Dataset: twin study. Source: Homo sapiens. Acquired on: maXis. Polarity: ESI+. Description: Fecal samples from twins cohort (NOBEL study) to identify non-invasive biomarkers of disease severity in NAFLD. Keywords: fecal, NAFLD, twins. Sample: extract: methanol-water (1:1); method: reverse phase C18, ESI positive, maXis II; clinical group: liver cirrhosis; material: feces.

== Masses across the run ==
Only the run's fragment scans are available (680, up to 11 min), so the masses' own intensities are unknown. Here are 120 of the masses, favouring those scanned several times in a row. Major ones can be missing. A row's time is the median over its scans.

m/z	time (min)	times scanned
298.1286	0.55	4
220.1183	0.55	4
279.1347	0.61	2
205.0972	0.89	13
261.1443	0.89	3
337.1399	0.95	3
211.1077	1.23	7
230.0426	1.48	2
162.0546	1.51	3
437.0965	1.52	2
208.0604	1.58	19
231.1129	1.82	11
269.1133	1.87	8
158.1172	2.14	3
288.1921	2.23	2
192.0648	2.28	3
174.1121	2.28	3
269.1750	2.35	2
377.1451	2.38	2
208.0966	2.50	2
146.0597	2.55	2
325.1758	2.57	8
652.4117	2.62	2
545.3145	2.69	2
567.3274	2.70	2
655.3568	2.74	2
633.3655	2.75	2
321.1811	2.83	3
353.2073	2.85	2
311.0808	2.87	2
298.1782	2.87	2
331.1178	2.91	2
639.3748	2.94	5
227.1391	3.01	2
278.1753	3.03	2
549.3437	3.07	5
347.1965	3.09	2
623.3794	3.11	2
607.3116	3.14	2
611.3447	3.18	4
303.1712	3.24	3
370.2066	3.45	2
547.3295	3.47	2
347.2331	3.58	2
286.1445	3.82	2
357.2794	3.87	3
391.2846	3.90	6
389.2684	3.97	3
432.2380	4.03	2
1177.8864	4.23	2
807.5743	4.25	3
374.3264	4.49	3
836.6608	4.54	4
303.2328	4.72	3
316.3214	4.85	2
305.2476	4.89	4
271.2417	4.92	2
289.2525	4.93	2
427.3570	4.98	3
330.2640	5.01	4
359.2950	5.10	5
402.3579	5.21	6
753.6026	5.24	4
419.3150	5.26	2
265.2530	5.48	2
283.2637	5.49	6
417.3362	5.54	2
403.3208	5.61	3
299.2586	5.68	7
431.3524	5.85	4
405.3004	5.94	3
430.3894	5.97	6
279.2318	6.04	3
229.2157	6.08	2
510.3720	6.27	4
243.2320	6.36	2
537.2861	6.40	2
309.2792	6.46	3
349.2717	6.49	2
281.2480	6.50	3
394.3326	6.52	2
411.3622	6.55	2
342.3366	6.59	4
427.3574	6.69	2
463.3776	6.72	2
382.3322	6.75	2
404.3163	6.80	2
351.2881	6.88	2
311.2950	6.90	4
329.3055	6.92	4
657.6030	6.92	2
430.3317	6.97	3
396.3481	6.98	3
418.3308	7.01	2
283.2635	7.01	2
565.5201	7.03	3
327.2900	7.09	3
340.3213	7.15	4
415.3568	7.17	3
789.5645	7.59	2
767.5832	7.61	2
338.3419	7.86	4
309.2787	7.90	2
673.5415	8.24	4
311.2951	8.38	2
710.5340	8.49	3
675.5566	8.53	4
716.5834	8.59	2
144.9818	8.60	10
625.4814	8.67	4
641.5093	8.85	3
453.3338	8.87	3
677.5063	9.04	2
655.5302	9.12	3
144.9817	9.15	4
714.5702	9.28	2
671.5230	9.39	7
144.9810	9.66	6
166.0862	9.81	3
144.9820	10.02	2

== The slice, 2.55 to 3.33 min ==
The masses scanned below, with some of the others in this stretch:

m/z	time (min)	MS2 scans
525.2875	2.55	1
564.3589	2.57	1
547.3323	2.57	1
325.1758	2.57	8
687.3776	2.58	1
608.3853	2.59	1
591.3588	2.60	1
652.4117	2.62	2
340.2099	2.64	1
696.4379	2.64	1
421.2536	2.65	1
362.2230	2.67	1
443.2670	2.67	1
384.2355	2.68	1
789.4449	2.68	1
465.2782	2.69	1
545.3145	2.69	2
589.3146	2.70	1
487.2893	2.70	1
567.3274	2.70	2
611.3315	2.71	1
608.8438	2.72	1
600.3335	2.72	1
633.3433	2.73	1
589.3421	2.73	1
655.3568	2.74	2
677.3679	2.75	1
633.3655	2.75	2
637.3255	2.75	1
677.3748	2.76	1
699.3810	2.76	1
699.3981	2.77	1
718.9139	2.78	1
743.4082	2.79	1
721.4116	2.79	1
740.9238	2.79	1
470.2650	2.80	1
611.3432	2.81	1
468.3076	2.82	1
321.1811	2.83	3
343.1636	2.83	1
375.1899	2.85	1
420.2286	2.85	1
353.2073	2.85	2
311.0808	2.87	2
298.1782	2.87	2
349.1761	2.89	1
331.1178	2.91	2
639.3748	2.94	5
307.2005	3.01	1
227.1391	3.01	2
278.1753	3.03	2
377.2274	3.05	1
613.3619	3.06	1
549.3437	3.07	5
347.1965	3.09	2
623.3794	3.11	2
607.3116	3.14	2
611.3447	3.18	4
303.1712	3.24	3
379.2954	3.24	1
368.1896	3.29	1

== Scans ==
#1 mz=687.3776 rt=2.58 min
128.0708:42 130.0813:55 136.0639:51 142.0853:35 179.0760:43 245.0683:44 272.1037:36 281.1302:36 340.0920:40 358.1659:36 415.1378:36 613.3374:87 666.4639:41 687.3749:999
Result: Tentative composition C29H60NaO16+. This ion alone may not settle the call.

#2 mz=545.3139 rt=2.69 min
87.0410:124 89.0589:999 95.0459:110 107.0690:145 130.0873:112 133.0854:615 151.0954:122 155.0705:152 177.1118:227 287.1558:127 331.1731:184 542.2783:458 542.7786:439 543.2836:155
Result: Tentative composition C24H49O13+. A better scan would help confirm this.
Ranked candidates for C24H48O13 [M+H]+:
- O=CCOCCOCCOCCOCCOCCOCCOCCOCCOCCOCCOCCO: 16%
- something else: 84%
Fragment ions:
- 89.0589 = C4H9O2+
- 107.0690 = C4H11O3+
- 133.0854 = C6H13O3+
- 151.0954 = C6H15O4+
- 155.0705 = C8H11O3+
- 177.1118 = C8H17O4+

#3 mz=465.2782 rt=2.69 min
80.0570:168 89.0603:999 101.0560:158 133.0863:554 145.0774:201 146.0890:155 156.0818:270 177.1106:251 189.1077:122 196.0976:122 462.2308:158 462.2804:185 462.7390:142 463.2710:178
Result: By mass alone: 133.0863 C6H13O3+. Possible markers: 133.0863 (polyethylene glycol unit). Formula: undetermined. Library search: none.

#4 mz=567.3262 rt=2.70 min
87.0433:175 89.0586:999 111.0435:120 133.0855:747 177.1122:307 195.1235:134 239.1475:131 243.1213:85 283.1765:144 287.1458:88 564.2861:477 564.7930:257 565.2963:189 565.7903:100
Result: By mass alone: 133.0855 C6H13O3+, 89.0586 C4H9O2+, 87.0433 C4H7O2+. Possible markers: 133.0855 (polyethylene glycol unit), 89.0586 (polyethylene glycol unit). Formula: undetermined. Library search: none.

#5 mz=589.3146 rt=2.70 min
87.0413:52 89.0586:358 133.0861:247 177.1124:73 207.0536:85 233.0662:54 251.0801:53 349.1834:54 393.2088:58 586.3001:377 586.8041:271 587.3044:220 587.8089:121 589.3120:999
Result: By mass alone: 133.0861 C6H13O3+, 89.0586 C4H9O2+. Possible markers: 133.0861 (polyethylene glycol unit), 89.0586 (polyethylene glycol unit). Formula: undetermined. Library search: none.

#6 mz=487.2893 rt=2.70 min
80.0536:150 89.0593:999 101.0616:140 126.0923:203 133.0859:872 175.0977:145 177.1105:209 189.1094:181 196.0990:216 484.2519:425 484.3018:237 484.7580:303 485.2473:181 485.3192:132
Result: Tentative composition C25H43O9+.

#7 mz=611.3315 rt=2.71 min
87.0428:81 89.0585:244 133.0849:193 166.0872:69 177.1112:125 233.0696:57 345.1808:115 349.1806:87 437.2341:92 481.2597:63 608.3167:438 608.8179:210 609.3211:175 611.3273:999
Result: By mass alone: 89.0585 C4H9O2+. Possible markers: 89.0585 (polyethylene glycol unit). Formula: undetermined. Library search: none.

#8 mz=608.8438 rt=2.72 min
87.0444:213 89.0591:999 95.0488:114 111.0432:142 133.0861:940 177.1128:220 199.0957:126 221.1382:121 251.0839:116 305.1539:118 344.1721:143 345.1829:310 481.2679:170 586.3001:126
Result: By mass alone: 133.0861 C6H13O3+, 89.0591 C4H9O2+, 87.0444 C4H7O2+. Possible markers: 133.0861 (polyethylene glycol unit), 89.0591 (polyethylene glycol unit). Formula: undetermined. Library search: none.

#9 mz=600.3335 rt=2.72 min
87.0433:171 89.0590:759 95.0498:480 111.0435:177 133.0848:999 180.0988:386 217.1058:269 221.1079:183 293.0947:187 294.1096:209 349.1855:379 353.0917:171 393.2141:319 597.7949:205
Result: By mass alone: 89.0590 C4H9O2+, 87.0433 C4H7O2+. Possible markers: 89.0590 (polyethylene glycol unit). Formula: undetermined. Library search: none.

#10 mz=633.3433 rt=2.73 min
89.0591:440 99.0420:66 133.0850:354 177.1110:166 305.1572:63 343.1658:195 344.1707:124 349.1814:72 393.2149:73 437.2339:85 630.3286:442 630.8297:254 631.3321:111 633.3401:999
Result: By mass alone: 89.0591 C4H9O2+. Possible markers: 89.0591 (polyethylene glycol unit). Formula: undetermined. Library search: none.

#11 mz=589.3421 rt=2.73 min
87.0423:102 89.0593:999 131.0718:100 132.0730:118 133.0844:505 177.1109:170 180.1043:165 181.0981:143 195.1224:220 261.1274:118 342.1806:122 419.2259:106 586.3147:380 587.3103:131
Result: By mass alone: 89.0593 C4H9O2+. Possible markers: 89.0593 (polyethylene glycol unit). Formula: undetermined. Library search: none.

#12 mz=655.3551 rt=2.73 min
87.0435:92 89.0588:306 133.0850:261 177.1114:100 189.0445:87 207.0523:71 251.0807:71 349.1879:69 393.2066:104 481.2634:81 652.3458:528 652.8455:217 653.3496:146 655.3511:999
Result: By mass alone: 89.0588 C4H9O2+, 87.0435 C4H7O2+. Possible markers: 89.0588 (polyethylene glycol unit). Formula: undetermined. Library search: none.

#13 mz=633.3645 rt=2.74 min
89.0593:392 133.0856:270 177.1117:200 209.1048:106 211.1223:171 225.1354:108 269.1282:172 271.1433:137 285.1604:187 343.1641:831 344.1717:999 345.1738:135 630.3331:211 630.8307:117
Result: By mass alone: 133.0856 C6H13O3+, 89.0593 C4H9O2+. Possible markers: 133.0856 (polyethylene glycol unit), 89.0593 (polyethylene glycol unit). Formula: undetermined. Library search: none.

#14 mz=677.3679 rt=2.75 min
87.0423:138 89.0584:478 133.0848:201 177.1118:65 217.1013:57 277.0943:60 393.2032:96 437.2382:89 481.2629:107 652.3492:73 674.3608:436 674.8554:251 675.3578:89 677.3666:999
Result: Formula: undetermined. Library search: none.

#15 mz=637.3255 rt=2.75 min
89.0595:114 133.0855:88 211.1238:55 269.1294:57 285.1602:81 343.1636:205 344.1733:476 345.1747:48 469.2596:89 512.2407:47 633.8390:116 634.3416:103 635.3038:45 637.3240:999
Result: By mass alone: 133.0855 C6H13O3+, 89.0595 C4H9O2+. Possible markers: 133.0855 (polyethylene glycol unit), 89.0595 (polyethylene glycol unit). Formula: undetermined. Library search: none.

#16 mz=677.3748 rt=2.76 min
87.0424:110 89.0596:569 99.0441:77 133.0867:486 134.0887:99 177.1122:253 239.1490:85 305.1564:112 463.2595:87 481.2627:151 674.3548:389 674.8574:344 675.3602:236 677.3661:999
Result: By mass alone: 99.0441 C5H7O2+, 89.0596 C4H9O2+. Possible markers: 89.0596 (polyethylene glycol unit). Formula: undetermined. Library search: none.

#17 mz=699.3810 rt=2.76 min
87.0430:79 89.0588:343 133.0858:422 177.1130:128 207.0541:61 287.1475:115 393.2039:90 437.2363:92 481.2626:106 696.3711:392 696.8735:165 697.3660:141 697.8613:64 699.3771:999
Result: By mass alone: 133.0858 C6H13O3+, 89.0588 C4H9O2+, 87.0430 C4H7O2+. Possible markers: 133.0858 (polyethylene glycol unit), 89.0588 (polyethylene glycol unit). Formula: undetermined. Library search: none.

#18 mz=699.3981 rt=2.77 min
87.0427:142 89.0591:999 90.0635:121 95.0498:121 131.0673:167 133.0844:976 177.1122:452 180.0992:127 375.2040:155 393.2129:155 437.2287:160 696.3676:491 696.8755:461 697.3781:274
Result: By mass alone: 89.0591 C4H9O2+. Possible markers: 89.0591 (polyethylene glycol unit). Formula: undetermined. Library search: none.

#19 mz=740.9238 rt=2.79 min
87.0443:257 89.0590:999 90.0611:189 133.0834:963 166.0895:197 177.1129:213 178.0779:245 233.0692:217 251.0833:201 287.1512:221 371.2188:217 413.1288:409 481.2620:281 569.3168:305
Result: By mass alone: 89.0590 C4H9O2+, 87.0443 C4H7O2+. Possible markers: 89.0590 (polyethylene glycol unit). Formula: undetermined. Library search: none.

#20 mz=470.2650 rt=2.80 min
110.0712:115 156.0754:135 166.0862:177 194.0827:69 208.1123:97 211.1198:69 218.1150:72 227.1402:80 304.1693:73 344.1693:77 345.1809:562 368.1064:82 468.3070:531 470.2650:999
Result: By mass alone: 156.0754 C6H10N3O2+. Formula: undetermined. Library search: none.

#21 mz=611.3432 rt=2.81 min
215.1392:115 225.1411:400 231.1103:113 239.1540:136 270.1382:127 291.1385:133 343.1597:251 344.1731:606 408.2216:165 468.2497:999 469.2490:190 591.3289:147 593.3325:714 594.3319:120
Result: Tentative composition C33H47N4O7+. This ion alone may not settle the call.
Fragment ions:
- 215.1392 = C10H19N2O3+
- 239.1540 = C16H19N2+
- 270.1382 = C21H18+•
- 291.1385 = C20H19O2+
- 343.1597 = C14H23N4O6+
- 344.1731 = C22H22N3O+
- 469.2490 = C30H33N2O3+
- 593.3325 = C33H45N4O6+ (H2O lost)

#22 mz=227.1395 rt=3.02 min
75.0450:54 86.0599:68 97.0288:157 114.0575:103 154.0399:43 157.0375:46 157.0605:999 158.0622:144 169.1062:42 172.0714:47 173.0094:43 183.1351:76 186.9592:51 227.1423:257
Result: Tentatively pentobarbital, CCCC(C)C1(CC)C(=O)NC(=O)NC1=O (C11H18N2O3, [M+H]+). Class: Azolidines. A better scan would help confirm this.
Ranked candidates for C11H18N2O3 [M+H]+:
- pentobarbital, CCCC(C)C1(CC)C(=O)NC(=O)NC1=O: 69%
- something else: 31%
Fragment ions:
- 86.0599 = C4H8NO+
- 97.0288 = C5H5O2+
- 157.0605 = C6H9N2O3+ (C5H10 lost)

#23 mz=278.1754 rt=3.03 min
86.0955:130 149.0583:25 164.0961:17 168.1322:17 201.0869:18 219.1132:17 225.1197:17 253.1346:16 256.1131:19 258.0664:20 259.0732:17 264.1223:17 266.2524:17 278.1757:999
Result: Tentative composition C16H24NO3+.

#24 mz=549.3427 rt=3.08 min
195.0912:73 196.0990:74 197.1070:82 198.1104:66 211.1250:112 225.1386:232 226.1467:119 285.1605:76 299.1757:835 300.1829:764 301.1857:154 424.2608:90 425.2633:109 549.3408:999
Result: Likely formula C32H44N4O4 ([M+H]+, ion C32H45N4O4+). Class: Tetrapyrroles and derivatives. A better scan would help confirm this.
Fragment ions:
- 195.0912 = C13H11N2+
- 197.1070 = C13H13N2+
- 225.1386 = C15H17N2+
- 226.1467 = C15H18N2+•
- 299.1757 = C18H23N2O2+
- 300.1829 = C18H24N2O2+•
- 424.2608 = C30H34NO+
- 549.3408 = C32H45N4O4+ precursor

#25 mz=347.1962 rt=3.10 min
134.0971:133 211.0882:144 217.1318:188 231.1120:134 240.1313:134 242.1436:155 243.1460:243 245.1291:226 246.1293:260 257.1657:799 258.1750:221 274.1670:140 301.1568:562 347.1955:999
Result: Tentative composition C19H27N2O4+. A better scan would help confirm this.

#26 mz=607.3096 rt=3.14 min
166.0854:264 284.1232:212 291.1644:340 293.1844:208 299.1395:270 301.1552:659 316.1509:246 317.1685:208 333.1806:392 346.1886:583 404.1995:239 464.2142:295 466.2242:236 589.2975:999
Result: Tentative composition C33H43N4O7+. A better scan would help confirm this.
Fragment ions:
- 166.0854 = C9H12NO2+
- 284.1232 = C12H18N3O5+
- 291.1644 = C11H23N4O5+
- 293.1844 = C16H25N2O3+
- 299.1395 = C17H19N2O3+
- 301.1552 = C17H21N2O3+
- 317.1685 = C14H25N2O6+
- 333.1806 = C18H25N2O4+
- 346.1886 = C22H24N3O+
- 464.2142 = C26H30N3O5+
- 466.2242 = C30H30N2O3+•
- 589.2975 = C33H41N4O6+ (H2O lost)

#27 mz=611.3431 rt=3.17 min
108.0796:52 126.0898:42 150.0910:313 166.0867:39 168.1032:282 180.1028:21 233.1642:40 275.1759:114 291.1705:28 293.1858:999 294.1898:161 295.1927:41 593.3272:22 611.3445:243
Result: Tentative composition C33H47N4O7+.
Fragment ions:
- 108.0796 = C7H10N+
- 150.0910 = C9H12NO+
- 233.1642 = C14H21N2O+
- 275.1759 = C16H23N2O2+
- 293.1858 = C16H25N2O3+
- 611.3445 = C33H47N4O7+ precursor

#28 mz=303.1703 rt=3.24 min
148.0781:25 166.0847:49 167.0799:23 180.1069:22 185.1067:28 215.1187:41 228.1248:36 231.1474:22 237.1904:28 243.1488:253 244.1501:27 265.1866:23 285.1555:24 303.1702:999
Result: Likely formula C17H22N2O3 ([M+H]+, ion C17H23N2O3+).
Fragment ions:
- 185.1067 = C12H13N2+
- 228.1248 = C14H16N2O+•
- 231.1474 = C14H19N2O+ (C3H4O2 lost)
- 243.1488 = C15H19N2O+ (C2H4O2 lost)
- 303.1702 = C17H23N2O3+ precursor

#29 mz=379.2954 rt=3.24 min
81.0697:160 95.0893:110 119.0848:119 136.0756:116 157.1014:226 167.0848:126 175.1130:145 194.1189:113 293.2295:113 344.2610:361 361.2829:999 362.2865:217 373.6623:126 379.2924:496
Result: Tentative composition C22H39N2O3+.
Fragment ions:
- 81.0697 = C6H9+
- 119.0848 = C9H11+
- 136.0756 = C8H10NO+
- 157.1014 = C12H13+
- 167.0848 = C13H11+
- 361.2829 = C22H37N2O2+ (H2O lost)
- 379.2924 = C22H39N2O3+ precursor

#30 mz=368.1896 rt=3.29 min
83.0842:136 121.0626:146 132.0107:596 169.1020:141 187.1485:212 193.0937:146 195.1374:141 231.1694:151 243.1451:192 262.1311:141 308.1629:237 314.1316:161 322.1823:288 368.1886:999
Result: Tentative composition C19H30NO4S+.

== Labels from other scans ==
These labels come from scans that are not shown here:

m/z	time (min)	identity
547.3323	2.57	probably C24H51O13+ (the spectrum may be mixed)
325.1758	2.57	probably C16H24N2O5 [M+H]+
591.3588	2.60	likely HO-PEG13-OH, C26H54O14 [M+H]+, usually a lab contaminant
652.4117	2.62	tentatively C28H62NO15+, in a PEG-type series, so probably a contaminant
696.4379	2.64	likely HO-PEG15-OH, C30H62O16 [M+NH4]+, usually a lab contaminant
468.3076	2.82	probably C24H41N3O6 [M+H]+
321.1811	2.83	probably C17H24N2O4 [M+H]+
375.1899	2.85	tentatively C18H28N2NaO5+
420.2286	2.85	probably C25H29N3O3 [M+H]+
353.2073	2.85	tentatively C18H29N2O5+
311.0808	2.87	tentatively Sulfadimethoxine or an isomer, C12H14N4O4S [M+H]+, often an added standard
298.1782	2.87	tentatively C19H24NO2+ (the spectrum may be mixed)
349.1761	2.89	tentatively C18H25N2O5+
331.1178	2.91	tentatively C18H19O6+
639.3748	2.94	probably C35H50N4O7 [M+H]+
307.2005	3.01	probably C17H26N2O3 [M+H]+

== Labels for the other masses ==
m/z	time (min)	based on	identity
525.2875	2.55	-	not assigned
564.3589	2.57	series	likely an ethoxylated polymer, in a series 44.026 Da apart in neutral mass
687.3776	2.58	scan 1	tentatively C29H60NaO16+
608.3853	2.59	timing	probably [M+NH4]+ of the molecule that gives 591.3588 (likely HO-PEG13-OH), usually a lab contaminant
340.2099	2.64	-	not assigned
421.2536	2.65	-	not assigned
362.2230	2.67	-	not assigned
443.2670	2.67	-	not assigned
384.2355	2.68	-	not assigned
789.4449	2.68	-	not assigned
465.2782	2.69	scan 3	not assigned
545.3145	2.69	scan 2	tentatively C24H49O13+
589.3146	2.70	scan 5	not assigned
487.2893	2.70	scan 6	tentatively C25H43O9+
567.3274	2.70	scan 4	not assigned
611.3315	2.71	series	likely an ethoxylated polymer, in a series 44.026 Da apart in neutral mass
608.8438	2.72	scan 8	not assigned
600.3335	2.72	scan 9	not assigned
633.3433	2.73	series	likely an ethoxylated polymer, in a series 44.026 Da apart in neutral mass
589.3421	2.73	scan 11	not assigned
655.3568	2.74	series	likely an ethoxylated polymer, in a series 44.026 Da apart in neutral mass
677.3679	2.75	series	likely an ethoxylated polymer, in a series 44.026 Da apart in neutral mass
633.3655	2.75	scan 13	not assigned
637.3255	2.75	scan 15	not assigned
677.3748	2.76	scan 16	not assigned
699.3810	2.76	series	likely an ethoxylated polymer, in a series 44.026 Da apart in neutral mass
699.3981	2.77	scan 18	not assigned
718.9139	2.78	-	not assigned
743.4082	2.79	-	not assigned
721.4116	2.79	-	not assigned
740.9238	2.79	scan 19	not assigned
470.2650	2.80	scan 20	not assigned
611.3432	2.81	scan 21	tentatively C33H47N4O7+
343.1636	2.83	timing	probably [M+Na]+ of the molecule that gives 321.1811 (C17H24N2O4)
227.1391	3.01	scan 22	tentatively pentobarbital, C11H18N2O3 [M+H]+
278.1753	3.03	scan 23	tentatively C16H24NO3+
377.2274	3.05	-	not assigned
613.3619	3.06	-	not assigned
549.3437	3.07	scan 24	probably C32H44N4O4 [M+H]+
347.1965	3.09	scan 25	tentatively C19H27N2O4+
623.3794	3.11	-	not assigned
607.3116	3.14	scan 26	tentatively C33H43N4O7+
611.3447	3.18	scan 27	tentatively C33H47N4O7+
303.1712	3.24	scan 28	probably C17H22N2O3 [M+H]+
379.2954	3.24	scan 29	tentatively C22H39N2O3+
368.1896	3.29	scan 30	tentatively C19H30NO4S+

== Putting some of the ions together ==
- At 2.60 min, 2 masses probably come from one molecule, likely HO-PEG13-OH (C26H54O14), usually a lab contaminant: 591.3588 [M+H]+ and 608.3853 [M+NH4]+.
- At 2.83 min, 2 masses probably come from one molecule, C17H24N2O4: 321.1811 [M+H]+ and 343.1636 [M+Na]+.